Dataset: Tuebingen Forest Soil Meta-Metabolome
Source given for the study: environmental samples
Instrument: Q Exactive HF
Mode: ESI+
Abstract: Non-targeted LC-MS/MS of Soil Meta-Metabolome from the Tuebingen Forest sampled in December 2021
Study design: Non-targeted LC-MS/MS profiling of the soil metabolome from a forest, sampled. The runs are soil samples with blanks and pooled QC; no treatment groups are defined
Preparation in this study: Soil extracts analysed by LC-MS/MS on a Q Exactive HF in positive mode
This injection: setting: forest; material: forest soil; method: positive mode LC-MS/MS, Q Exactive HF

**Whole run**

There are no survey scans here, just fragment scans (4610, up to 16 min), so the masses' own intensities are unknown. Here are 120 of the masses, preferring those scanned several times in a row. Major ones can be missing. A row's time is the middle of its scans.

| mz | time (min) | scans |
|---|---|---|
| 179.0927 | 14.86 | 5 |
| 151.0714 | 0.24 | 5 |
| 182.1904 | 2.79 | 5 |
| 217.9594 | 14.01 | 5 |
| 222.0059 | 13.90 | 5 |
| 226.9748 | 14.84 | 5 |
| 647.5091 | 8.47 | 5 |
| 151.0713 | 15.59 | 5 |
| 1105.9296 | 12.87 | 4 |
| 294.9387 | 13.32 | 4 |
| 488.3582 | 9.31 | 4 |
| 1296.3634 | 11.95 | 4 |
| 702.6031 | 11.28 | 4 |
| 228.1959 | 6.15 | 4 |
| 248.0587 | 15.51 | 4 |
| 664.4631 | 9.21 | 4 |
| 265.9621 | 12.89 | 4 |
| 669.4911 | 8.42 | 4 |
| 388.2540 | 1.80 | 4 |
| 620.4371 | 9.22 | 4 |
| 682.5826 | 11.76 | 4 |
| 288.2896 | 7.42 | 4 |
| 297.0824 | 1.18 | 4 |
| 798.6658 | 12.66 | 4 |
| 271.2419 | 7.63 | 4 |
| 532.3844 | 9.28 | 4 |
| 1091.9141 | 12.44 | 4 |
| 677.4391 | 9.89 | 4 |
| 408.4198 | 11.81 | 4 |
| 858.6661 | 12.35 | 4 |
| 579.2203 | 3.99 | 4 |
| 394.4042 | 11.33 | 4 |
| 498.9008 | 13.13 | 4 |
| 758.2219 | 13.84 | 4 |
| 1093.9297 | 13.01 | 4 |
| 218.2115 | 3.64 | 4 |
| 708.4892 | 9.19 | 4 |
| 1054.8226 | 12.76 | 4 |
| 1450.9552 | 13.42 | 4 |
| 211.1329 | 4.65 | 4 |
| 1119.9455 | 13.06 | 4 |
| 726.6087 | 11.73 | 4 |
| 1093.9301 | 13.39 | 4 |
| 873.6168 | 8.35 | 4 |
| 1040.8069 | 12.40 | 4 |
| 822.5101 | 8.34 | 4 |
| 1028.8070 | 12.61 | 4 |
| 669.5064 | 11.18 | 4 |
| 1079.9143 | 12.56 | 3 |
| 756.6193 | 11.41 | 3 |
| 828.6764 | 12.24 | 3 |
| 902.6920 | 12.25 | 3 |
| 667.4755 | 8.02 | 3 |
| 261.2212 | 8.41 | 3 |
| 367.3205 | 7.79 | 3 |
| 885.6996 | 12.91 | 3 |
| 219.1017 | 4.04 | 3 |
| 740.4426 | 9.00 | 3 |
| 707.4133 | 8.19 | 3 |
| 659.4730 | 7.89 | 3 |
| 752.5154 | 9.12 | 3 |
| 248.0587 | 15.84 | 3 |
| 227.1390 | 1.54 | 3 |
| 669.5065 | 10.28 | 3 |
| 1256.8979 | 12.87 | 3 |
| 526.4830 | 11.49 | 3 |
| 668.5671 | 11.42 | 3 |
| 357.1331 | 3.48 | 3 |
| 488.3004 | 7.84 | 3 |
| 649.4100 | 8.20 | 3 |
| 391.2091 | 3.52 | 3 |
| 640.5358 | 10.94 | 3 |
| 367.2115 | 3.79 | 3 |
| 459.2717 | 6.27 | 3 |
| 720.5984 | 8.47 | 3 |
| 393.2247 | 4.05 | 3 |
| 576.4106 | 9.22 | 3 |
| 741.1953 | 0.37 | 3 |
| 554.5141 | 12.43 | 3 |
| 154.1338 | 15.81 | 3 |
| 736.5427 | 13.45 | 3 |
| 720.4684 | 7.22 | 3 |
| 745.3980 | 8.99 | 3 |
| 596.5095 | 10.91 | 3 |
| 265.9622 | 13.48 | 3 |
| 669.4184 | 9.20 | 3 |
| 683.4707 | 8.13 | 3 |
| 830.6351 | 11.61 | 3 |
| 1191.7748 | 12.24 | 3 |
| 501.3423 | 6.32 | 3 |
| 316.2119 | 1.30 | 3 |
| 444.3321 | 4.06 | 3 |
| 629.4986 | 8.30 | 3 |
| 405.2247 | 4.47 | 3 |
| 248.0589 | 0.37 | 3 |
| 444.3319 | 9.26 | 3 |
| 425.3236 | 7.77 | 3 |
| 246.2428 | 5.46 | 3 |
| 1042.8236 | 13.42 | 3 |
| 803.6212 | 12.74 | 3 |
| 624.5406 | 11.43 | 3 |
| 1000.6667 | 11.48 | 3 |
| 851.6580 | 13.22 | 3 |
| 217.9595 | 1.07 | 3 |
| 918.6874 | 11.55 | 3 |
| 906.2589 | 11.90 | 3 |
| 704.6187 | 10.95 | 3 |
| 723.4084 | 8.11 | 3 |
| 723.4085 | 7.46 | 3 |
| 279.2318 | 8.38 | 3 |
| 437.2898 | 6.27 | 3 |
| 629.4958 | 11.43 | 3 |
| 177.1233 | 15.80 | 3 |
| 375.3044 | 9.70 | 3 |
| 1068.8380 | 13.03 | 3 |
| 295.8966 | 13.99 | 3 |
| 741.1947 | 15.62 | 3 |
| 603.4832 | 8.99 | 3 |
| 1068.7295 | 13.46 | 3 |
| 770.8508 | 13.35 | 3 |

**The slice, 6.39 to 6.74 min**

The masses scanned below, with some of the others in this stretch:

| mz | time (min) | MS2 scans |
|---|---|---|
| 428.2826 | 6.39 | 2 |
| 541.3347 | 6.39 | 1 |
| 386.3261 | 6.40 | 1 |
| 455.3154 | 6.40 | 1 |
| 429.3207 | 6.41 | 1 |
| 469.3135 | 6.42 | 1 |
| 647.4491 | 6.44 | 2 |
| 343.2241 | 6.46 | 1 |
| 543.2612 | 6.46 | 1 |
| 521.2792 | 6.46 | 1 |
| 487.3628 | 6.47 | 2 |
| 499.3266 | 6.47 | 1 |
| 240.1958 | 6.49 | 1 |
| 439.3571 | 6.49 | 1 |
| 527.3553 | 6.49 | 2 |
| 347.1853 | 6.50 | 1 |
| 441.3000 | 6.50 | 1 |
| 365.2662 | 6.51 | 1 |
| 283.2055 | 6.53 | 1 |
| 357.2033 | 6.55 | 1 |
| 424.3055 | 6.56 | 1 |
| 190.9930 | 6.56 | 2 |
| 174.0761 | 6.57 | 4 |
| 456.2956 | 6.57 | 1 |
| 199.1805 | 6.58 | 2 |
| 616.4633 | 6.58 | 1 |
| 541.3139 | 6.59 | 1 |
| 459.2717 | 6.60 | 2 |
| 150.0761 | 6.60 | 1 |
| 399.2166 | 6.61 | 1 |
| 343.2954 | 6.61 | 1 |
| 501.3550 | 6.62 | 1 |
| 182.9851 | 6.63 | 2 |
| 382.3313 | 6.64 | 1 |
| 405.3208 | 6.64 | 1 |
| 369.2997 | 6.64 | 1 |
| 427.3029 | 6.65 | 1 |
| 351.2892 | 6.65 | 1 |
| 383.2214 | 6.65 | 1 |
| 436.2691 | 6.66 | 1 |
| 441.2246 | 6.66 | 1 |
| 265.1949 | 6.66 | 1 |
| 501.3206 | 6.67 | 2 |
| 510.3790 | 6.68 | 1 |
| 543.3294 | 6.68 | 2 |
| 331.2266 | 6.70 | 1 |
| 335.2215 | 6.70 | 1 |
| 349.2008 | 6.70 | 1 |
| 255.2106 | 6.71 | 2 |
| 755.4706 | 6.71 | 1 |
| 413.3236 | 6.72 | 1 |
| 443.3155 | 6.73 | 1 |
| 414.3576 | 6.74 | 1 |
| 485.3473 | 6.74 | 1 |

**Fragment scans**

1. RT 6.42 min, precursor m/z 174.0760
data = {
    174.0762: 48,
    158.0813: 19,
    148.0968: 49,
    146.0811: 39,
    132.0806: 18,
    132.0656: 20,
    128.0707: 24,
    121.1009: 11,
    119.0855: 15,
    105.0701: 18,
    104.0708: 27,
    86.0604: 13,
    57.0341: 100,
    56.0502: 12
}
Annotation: The ion is C7H12NO4+.
Fragment ions:
  m/z 56.0502 C3H6N+ (loss of C4H6O4)
  m/z 57.0341 C3H5O+ (loss of C4H7NO3)
  m/z 86.0604 C4H8NO+ (loss of C3H4O3)
  m/z 104.0708 C4H10NO2+ (loss of C3H2O2)
  m/z 128.0707 C6H10NO2+ (loss of CH2O2)
  m/z 132.0656 C5H10NO3+ (loss of C2H2O)
  m/z 146.0811 C6H12NO3+ (loss of CO)
  m/z 174.0762 C7H12NO4+ (precursor)

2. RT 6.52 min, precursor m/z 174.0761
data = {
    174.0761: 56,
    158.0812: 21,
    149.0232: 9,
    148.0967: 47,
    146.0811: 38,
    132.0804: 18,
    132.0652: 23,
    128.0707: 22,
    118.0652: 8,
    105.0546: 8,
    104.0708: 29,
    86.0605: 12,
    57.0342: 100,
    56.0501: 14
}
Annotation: The ion is C7H12NO4+.
Fragment ions:
  m/z 56.0501 C3H6N+ (loss of C4H6O4)
  m/z 57.0342 C3H5O+ (loss of C4H7NO3)
  m/z 86.0605 C4H8NO+ (loss of C3H4O3)
  m/z 104.0708 C4H10NO2+ (loss of C3H2O2)
  m/z 105.0546 C4H9O3+ (loss of C3H3NO)
  m/z 128.0707 C6H10NO2+ (loss of CH2O2)
  m/z 132.0652 C5H10NO3+ (loss of C2H2O)
  m/z 146.0811 C6H12NO3+ (loss of CO)
  m/z 174.0761 C7H12NO4+ (precursor)

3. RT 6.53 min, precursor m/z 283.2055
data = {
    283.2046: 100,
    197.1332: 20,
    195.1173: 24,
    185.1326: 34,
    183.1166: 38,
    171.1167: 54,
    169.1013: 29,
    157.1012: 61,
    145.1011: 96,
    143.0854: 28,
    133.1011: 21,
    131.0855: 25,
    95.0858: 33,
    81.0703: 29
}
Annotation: The ion is C20H27O+.
Fragment ions:
  m/z 81.0703 C6H9+
  m/z 95.0858 C7H11+ (loss of C13H16O)
  m/z 131.0855 C10H11+ (loss of C10H16O)
  m/z 143.0854 C11H11+ (loss of C9H16O)
  m/z 157.1012 C12H13+ (loss of C8H14O)
  m/z 169.1013 C13H13+ (loss of C7H14O)
  m/z 171.1167 C13H15+ (loss of C7H12O)
  m/z 183.1166 C14H15+ (loss of C6H12O)
  m/z 185.1326 C14H17+ (loss of C6H10O)
  m/z 195.1173 C15H15+ (loss of C5H12O)
  m/z 197.1332 C15H17+ (loss of C5H10O)
  m/z 283.2046 C20H27O+ (precursor)

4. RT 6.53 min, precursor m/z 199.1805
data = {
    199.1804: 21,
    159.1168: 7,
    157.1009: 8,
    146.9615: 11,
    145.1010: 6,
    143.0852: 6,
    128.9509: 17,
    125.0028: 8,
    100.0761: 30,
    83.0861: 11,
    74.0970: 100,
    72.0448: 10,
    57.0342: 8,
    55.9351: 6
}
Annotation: Ion C11H23N2O+, likely [M+H]+ of C11H22N2O; structure open.
Candidates for C11H22N2O [M+H]+, with the chance of each:
  3-cyclohexyl-1,1-diethylurea, CCN(CC)C(=O)NC1CCCCC1 (45%)
  none of these (55%)
Fragment ions:
  m/z 57.0342 C3H5O+ (loss of C8H18N2)
  m/z 72.0448 C3H6NO+ (loss of C8H17N)
  m/z 74.0970 C4H12N+ (loss of C7H11NO)
  m/z 83.0861 C6H11+ (loss of C5H12N2O)
  m/z 100.0761 C5H10NO+ (loss of C6H13N)
  m/z 199.1804 C11H23N2O+ (precursor)

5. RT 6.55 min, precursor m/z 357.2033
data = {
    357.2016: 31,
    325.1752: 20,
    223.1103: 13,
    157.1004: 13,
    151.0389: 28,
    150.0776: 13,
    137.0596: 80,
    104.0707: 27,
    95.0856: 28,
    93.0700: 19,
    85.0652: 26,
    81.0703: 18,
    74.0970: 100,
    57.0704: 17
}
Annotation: Ion formula probably C20H30NaO4+.
Fragment ions:
  m/z 57.0704 C4H9+
  m/z 81.0703 C6H9+
  m/z 85.0652 C5H9O+
  m/z 93.0700 C7H9+
  m/z 95.0856 C7H11+
  m/z 137.0596 C8H9O2+
  m/z 151.0389 C8H7O3+
  m/z 223.1103 C14H16NaO+ (loss of C6H14O3)
  m/z 357.2016 C20H30NaO4+ (precursor)

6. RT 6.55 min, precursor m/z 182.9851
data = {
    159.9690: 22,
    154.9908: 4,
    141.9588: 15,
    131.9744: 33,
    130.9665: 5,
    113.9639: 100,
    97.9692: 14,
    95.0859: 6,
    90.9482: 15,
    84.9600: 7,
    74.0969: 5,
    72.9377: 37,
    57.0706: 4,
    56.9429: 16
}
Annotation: Likely inorganic or metal-containing ion.

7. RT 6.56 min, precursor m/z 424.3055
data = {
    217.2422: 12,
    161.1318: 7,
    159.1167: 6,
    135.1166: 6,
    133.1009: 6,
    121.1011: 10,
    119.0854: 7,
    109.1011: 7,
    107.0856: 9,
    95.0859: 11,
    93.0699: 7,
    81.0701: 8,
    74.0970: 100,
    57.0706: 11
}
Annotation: The ion is C24H42NO5+.
Fragment ions:
  m/z 57.0706 C4H9+
  m/z 81.0701 C6H9+
  m/z 93.0699 C7H9+
  m/z 95.0859 C7H11+
  m/z 107.0856 C8H11+
  m/z 109.1011 C8H13+
  m/z 119.0854 C9H11+
  m/z 161.1318 C12H17+

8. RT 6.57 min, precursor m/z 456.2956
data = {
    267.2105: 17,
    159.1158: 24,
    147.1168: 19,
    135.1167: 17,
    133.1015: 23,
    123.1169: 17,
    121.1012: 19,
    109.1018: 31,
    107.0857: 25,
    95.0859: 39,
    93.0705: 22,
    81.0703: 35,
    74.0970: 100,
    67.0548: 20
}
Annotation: Ion formula probably C24H42NO7+.
Fragment ions:
  m/z 67.0548 C5H7+
  m/z 81.0703 C6H9+
  m/z 93.0705 C7H9+
  m/z 95.0859 C7H11+
  m/z 107.0857 C8H11+
  m/z 109.1018 C8H13+

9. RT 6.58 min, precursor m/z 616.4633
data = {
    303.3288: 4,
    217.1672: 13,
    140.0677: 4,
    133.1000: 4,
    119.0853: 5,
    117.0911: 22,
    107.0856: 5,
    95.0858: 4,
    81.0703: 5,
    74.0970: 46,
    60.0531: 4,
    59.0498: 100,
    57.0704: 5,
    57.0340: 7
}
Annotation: The ion is C30H66NO11+.
Fragment ions:
  m/z 57.0340 C3H5O+
  m/z 57.0704 C4H9+
  m/z 59.0498 C3H7O+
  m/z 81.0703 C6H9+
  m/z 95.0858 C7H11+
  m/z 107.0856 C8H11+
  m/z 117.0911 C6H13O2+
  m/z 119.0853 C9H11+

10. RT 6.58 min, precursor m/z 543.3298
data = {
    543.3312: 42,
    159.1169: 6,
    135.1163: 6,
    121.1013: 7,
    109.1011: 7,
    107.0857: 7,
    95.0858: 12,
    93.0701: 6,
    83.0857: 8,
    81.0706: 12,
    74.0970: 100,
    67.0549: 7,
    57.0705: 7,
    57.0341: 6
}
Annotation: Low-mass fragments fit 109.1011 C8H13+, 107.0857 C8H11+, 95.0858 C7H11+, 93.0701 C7H9+, 83.0857 C6H11+. No formula scored well. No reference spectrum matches.

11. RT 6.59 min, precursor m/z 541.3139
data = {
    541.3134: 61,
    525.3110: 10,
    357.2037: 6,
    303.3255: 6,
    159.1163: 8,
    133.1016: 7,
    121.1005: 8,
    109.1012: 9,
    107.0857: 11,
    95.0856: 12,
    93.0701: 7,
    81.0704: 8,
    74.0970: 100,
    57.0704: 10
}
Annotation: Low-mass fragments fit 109.1012 C8H13+, 107.0857 C8H11+, 95.0856 C7H11+, 93.0701 C7H9+, 81.0704 C6H9+. No formula scored well. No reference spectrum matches.

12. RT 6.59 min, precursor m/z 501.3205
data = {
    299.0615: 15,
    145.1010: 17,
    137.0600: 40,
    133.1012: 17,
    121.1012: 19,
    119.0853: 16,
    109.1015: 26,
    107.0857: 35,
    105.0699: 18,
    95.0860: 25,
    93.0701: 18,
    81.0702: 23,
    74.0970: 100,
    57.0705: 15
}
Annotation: The ion is C30H45O6+.
Fragment ions:
  m/z 57.0705 C4H9+
  m/z 81.0702 C6H9+
  m/z 93.0701 C7H9+
  m/z 95.0860 C7H11+
  m/z 105.0699 C8H9+
  m/z 107.0857 C8H11+
  m/z 109.1015 C8H13+
  m/z 119.0853 C9H11+
  m/z 137.0600 C8H9O2+

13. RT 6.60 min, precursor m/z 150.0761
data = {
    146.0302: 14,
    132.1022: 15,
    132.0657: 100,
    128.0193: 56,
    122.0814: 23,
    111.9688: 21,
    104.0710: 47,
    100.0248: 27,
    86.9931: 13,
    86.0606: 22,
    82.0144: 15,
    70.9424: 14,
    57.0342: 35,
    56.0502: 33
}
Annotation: Ion C5H12NO4+, likely [M+H]+ of C5H11NO4; structure open.
Fragment ions:
  m/z 56.0502 C3H6N+ (loss of C2H6O4)
  m/z 57.0342 C3H5O+ (loss of C2H7NO3)
  m/z 86.0606 C4H8NO+ (loss of CH2O2 + H2O)
  m/z 104.0710 C4H10NO2+ (loss of CH2O2)
  m/z 122.0814 C4H12NO3+ (loss of CO)
  m/z 132.0657 C5H10NO3+ (loss of H2O)

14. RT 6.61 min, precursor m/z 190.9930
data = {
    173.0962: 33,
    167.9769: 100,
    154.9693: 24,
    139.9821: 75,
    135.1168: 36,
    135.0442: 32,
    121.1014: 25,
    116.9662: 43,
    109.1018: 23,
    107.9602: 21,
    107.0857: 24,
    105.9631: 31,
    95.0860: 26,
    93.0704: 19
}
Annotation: Likely inorganic or metal-containing ion. This scan alone may not settle the call.

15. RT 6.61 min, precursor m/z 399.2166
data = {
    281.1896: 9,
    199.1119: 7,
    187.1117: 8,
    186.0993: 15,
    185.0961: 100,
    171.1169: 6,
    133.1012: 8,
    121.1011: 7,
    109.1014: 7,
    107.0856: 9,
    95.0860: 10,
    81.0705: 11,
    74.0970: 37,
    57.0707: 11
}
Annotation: The ion is C24H31O5+.
Candidates, with the chance of each:
  C=C(C)c1ccc2c(c1)C(=O)CC1C(C)(COC(=O)CCC(=O)O)CCCC21C as [M+H]+ (in silico) (11%)
  Abiesadine r, CC(C)(O)c1ccc2c(c1)C(=O)CC1C(C)(COC(=O)CCC(=O)O)CCCC21C as [M+H-H2O]+ (10%)
  CC(=O)c1ccc2c(c1)C=CC1C(C)(CCOC(=O)CCC(=O)O)CCCC21C as [M+H]+ (in silico) (3%)
  none of these (76%)
Fragment ions:
  m/z 57.0707 C4H9+
  m/z 81.0705 C6H9+
  m/z 95.0860 C7H11+
  m/z 107.0856 C8H11+
  m/z 109.1014 C8H13+
  m/z 171.1169 C13H15+
  m/z 185.0961 C13H13O+
  m/z 187.1117 C13H15O+
  m/z 199.1119 C14H15O+
  m/z 281.1896 C20H25O+ (loss of C4H6O4)

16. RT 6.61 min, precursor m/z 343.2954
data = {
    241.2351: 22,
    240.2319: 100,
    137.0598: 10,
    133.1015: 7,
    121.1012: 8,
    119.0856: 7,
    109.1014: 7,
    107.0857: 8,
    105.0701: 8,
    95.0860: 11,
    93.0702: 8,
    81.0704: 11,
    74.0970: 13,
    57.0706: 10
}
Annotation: The ion is C19H39N2O3+.
Fragment ions:
  m/z 57.0706 C4H9+
  m/z 74.0970 C4H12N+
  m/z 81.0704 C6H9+
  m/z 93.0702 C7H9+
  m/z 95.0860 C7H11+
  m/z 105.0701 C8H9+
  m/z 107.0857 C8H11+
  m/z 109.1014 C8H13+
  m/z 119.0856 C9H11+
  m/z 137.0598 C8H9O2+
  m/z 240.2319 C15H30NO+ (loss of C4H9NO2)

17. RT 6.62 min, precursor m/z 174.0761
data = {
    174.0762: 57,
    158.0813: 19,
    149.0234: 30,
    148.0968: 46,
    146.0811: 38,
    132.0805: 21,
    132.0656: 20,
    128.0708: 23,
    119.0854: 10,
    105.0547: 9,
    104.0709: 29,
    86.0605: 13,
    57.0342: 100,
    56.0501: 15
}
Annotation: The ion is C7H12NO4+.
Fragment ions:
  m/z 56.0501 C3H6N+ (loss of C4H6O4)
  m/z 57.0342 C3H5O+ (loss of C4H7NO3)
  m/z 86.0605 C4H8NO+ (loss of C3H4O3)
  m/z 104.0709 C4H10NO2+ (loss of C3H2O2)
  m/z 105.0547 C4H9O3+ (loss of C3H3NO)
  m/z 128.0708 C6H10NO2+ (loss of CH2O2)
  m/z 132.0656 C5H10NO3+ (loss of C2H2O)
  m/z 146.0811 C6H12NO3+ (loss of CO)
  m/z 174.0762 C7H12NO4+ (precursor)

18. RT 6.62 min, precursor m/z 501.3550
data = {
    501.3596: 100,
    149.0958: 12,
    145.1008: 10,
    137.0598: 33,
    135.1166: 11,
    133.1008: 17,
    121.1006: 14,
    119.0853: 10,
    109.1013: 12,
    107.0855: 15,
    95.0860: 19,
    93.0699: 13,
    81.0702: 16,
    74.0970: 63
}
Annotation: Low-mass fragments fit 137.0598 C8H9O2+, 119.0853 C9H11+, 109.1013 C8H13+, 107.0855 C8H11+, 95.0860 C7H11+, 93.0699 C7H9+, 81.0702 C6H9+, 74.0970 C4H12N+. No formula scored well. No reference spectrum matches.

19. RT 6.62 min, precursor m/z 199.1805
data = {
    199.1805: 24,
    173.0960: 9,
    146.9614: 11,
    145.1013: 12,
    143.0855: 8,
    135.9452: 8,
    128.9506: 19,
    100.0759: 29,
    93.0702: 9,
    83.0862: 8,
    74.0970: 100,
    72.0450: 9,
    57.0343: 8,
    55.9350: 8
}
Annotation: Ion C11H23N2O+, likely [M+H]+ of C11H22N2O; structure open.
Candidates for C11H22N2O [M+H]+, with the chance of each:
  3-cyclohexyl-1,1-diethylurea, CCN(CC)C(=O)NC1CCCCC1 (15%)
  none of these (85%)
Fragment ions:
  m/z 57.0343 C3H5O+ (loss of C8H18N2)
  m/z 72.0450 C3H6NO+ (loss of C8H17N)
  m/z 74.0970 C4H12N+ (loss of C7H11NO)
  m/z 83.0862 C6H11+ (loss of C5H12N2O)
  m/z 93.0702 C7H9+
  m/z 100.0759 C5H10NO+ (loss of C6H13N)
  m/z 199.1805 C11H23N2O+ (precursor)

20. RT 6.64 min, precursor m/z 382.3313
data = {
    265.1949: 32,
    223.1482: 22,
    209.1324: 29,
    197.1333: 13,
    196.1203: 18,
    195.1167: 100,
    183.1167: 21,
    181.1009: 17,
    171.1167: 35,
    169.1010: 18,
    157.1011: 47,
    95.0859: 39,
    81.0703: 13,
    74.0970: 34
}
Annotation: Ion formula probably C23H44NO3+.
Fragment ions:
  m/z 74.0970 C4H12N+
  m/z 81.0703 C6H9+
  m/z 95.0859 C7H11+
  m/z 157.1011 C12H13+
  m/z 169.1010 C13H13+
  m/z 171.1167 C13H15+
  m/z 183.1167 C14H15+
  m/z 197.1333 C15H17+

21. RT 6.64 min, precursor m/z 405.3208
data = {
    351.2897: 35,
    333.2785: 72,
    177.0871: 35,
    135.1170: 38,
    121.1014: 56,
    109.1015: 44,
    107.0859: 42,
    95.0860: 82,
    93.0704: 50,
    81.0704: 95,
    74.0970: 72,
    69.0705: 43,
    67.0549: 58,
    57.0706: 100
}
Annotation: Ion C22H45O6+, likely [M+H]+ of C22H44O6; structure open.
Candidates for C22H44O6 [M+H]+, with the chance of each:
  CCCCCCCC(O)C(O)CCC(O)C(O)CCCCCCCCC(=O)O (in silico) (7%)
  3,5,10,14,15-pentahydroxy-12,16-dimethylicosan-2-one, CCCCC(C)C(O)C(O)CC(C)CC(O)CCCCC(O)CC(O)C(C)=O (7%)
  9,10,12,13-tetrahydroxydocosanoic acid, CCCCCCCCCC(O)C(O)CC(O)C(O)CCCCCCCC(=O)O (7%)
  none of these (79%)
Fragment ions:
  m/z 57.0706 C4H9+
  m/z 67.0549 C5H7+
  m/z 69.0705 C5H9+
  m/z 81.0704 C6H9+
  m/z 93.0704 C7H9+
  m/z 95.0860 C7H11+
  m/z 107.0859 C8H11+
  m/z 109.1015 C8H13+
  m/z 333.2785 C22H37O2+
  m/z 351.2897 C22H39O3+ (loss of 3 H2O)

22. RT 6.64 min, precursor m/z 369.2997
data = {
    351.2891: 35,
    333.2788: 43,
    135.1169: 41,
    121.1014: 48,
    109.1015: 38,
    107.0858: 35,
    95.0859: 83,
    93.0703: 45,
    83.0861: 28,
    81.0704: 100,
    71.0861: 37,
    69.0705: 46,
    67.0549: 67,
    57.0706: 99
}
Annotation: Comes out with scan 21, and the two masses fit one molecule, C22H44O6, as [M+H]+ there and [M+H-2H2O]+ here. That would make the ion C22H41O4+.
Fragment ions:
  m/z 57.0706 C4H9+
  m/z 67.0549 C5H7+
  m/z 69.0705 C5H9+
  m/z 71.0861 C5H11+
  m/z 81.0704 C6H9+
  m/z 83.0861 C6H11+
  m/z 93.0703 C7H9+
  m/z 95.0859 C7H11+
  m/z 107.0858 C8H11+
  m/z 109.1015 C8H13+
  m/z 333.2788 C22H37O2+ (loss of 2 H2O)
  m/z 351.2891 C22H39O3+ (loss of H2O)

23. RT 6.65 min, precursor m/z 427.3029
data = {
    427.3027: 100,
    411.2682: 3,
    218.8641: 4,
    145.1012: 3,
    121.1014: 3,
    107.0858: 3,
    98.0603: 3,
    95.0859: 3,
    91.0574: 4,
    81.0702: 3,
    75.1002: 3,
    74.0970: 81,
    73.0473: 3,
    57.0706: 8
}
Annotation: Elutes with scan 21, and the two masses fit one molecule, C22H44O6, as [M+H]+ there and [M+Na]+ here. That would make the ion C22H44NaO6+.

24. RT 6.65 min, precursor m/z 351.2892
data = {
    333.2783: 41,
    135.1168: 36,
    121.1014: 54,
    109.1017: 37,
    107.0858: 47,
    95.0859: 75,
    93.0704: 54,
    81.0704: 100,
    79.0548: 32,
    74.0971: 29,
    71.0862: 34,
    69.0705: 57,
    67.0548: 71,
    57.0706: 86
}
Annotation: The ion is C22H39O3+.
Fragment ions:
  m/z 57.0706 C4H9+
  m/z 67.0548 C5H7+
  m/z 69.0705 C5H9+
  m/z 71.0862 C5H11+
  m/z 79.0548 C6H7+
  m/z 81.0704 C6H9+
  m/z 93.0704 C7H9+
  m/z 95.0859 C7H11+
  m/z 107.0858 C8H11+
  m/z 109.1017 C8H13+
  m/z 333.2783 C22H37O2+ (loss of H2O)

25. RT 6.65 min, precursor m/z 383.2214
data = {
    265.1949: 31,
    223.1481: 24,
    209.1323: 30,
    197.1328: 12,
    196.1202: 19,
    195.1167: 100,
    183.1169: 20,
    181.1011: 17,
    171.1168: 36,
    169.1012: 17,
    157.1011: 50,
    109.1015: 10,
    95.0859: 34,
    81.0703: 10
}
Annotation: The ion is C24H31O4+. Class: Prenol lipids.
Fragment ions:
  m/z 81.0703 C6H9+
  m/z 95.0859 C7H11+
  m/z 109.1015 C8H13+
  m/z 157.1011 C12H13+
  m/z 169.1012 C13H13+
  m/z 171.1168 C13H15+
  m/z 181.1011 C14H13+
  m/z 183.1169 C14H15+
  m/z 195.1167 C15H15+ (loss of C9H16O4)
  m/z 197.1328 C15H17+ (loss of C9H14O4)
  m/z 209.1323 C16H17+ (loss of C8H14O4)
  m/z 223.1481 C17H19+ (loss of C7H12O4)
  m/z 265.1949 C20H25+ (loss of C4H6O4)

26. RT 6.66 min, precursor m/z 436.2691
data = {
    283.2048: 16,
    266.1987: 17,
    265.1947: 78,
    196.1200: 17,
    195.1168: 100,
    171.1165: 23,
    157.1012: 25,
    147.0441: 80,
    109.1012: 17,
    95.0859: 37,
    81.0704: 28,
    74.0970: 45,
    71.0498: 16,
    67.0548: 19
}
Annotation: The ion is C24H38NO6+.
Fragment ions:
  m/z 67.0548 C5H7+
  m/z 71.0498 C4H7O+
  m/z 81.0704 C6H9+
  m/z 95.0859 C7H11+
  m/z 109.1012 C8H13+
  m/z 147.0441 C9H7O2+
  m/z 157.1012 C12H13+
  m/z 171.1165 C13H15+
  m/z 195.1168 C15H15+

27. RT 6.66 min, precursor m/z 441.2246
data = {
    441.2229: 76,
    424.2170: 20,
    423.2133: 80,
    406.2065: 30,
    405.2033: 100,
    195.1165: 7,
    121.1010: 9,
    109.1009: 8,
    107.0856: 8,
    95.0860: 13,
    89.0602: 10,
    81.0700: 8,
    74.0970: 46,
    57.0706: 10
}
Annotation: Ion C24H34NaO6+, likely [M+Na]+ of C24H34O6; structure open.

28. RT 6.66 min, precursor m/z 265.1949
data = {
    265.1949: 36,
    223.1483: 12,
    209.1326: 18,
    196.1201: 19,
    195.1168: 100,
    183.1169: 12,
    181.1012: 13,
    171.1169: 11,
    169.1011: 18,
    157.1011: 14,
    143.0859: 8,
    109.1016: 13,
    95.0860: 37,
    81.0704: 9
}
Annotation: The ion is C20H25+.
Candidates for C20H28O2 [M+H-2H2O]+, with the chance of each:
  C=C(C)c1ccc2c(c1)C(O)CC1C(C)(CO)CCCC21C (13%)
  none of these (87%)
Fragment ions:
  m/z 81.0704 C6H9+ (loss of C14H16)
  m/z 95.0860 C7H11+ (loss of C13H14)
  m/z 109.1016 C8H13+ (loss of C12H12)
  m/z 143.0859 C11H11+ (loss of C9H14)
  m/z 157.1011 C12H13+ (loss of C8H12)
  m/z 169.1011 C13H13+ (loss of C7H12)
  m/z 171.1169 C13H15+ (loss of C7H10)
  m/z 181.1012 C14H13+ (loss of C6H12)
  m/z 183.1169 C14H15+ (loss of C6H10)
  m/z 195.1168 C15H15+ (loss of C5H10)
  m/z 209.1326 C16H17+ (loss of C4H8)
  m/z 223.1483 C17H19+ (loss of C3H6)
  m/z 265.1949 C20H25+ (precursor)

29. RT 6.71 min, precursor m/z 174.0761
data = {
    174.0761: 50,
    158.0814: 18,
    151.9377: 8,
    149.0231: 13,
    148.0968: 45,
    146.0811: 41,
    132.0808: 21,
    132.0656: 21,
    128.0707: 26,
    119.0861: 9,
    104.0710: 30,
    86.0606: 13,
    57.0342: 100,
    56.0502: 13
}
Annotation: The ion is C7H12NO4+.
Fragment ions:
  m/z 56.0502 C3H6N+ (loss of C4H6O4)
  m/z 57.0342 C3H5O+ (loss of C4H7NO3)
  m/z 86.0606 C4H8NO+ (loss of C3H4O3)
  m/z 104.0710 C4H10NO2+ (loss of C3H2O2)
  m/z 128.0707 C6H10NO2+ (loss of CH2O2)
  m/z 132.0656 C5H10NO3+ (loss of C2H2O)
  m/z 146.0811 C6H12NO3+ (loss of CO)
  m/z 174.0761 C7H12NO4+ (precursor)

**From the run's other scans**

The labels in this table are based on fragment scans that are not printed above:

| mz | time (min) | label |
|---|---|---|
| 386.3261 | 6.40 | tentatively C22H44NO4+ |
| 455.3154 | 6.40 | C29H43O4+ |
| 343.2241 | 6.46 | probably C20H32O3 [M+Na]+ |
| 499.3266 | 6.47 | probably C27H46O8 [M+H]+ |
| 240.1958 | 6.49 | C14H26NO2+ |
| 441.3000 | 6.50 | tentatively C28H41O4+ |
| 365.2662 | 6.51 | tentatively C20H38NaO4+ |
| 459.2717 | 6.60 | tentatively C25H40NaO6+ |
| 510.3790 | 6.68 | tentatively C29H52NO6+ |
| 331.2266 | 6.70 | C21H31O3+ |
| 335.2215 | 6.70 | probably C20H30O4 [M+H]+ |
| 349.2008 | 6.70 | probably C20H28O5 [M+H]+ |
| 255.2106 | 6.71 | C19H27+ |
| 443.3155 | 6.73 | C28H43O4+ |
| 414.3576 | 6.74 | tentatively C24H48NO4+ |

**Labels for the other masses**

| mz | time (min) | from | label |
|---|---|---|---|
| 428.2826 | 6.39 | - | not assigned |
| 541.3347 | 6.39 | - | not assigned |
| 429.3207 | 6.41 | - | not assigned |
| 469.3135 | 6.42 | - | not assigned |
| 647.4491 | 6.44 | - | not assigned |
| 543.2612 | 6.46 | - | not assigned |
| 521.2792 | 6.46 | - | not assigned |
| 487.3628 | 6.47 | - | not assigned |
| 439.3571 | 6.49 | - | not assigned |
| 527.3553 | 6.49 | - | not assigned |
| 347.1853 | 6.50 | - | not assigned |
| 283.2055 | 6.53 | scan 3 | C20H27O+ |
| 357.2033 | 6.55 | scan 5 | tentatively C20H30NaO4+ |
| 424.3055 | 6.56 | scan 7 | C24H42NO5+ |
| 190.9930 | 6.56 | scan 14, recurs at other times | probably an inorganic or metal-containing ion (perhaps background, or a peak's tail) |
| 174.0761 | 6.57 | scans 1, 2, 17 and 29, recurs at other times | C7H12NO4+ (perhaps background, or a peak's tail) |
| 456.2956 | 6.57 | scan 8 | tentatively C24H42NO7+ |
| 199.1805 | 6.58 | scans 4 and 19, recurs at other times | probably C11H22N2O [M+H]+ (perhaps background, or a peak's tail) |
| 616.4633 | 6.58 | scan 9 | C30H66NO11+ |
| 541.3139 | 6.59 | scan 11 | not assigned |
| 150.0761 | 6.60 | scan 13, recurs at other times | probably C5H11NO4 [M+H]+ (perhaps background, or a peak's tail) |
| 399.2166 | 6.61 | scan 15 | C24H31O5+ |
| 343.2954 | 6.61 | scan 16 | C19H39N2O3+ |
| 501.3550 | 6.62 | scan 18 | not assigned |
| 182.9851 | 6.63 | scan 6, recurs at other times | probably an inorganic or metal-containing ion (perhaps background, or a peak's tail) |
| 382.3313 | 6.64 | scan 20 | tentatively C23H44NO3+ |
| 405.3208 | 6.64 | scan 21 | probably C22H44O6 [M+H]+ |
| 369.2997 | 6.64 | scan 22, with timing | probably [M+H-2H2O]+ of the molecule that gives 405.3208 (C22H44O6) |
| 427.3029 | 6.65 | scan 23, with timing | probably [M+Na]+ of the molecule that gives 405.3208 (C22H44O6) |
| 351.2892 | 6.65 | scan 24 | C22H39O3+ |
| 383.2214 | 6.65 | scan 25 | C24H31O4+ |
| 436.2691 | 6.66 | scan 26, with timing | probably [M+NH4]+ of the molecule that gives 441.2246 (C24H34O6) |
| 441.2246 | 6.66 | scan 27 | probably C24H34O6 [M+Na]+ |
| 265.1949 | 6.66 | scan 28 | C20H25+ |
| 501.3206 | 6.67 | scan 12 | C30H45O6+ |
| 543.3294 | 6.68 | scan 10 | not assigned |
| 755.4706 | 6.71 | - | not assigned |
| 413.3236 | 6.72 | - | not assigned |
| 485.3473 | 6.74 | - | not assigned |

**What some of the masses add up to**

- At 6.64 min, 3 masses probably come from one molecule, C22H44O6: 405.3208 [M+H]+, 427.3029 [M+Na]+ and 369.2997 [M+H-2H2O]+.
- At 6.66 min, 2 masses probably come from one molecule, C24H34O6: 441.2246 [M+Na]+ and 436.2691 [M+NH4]+.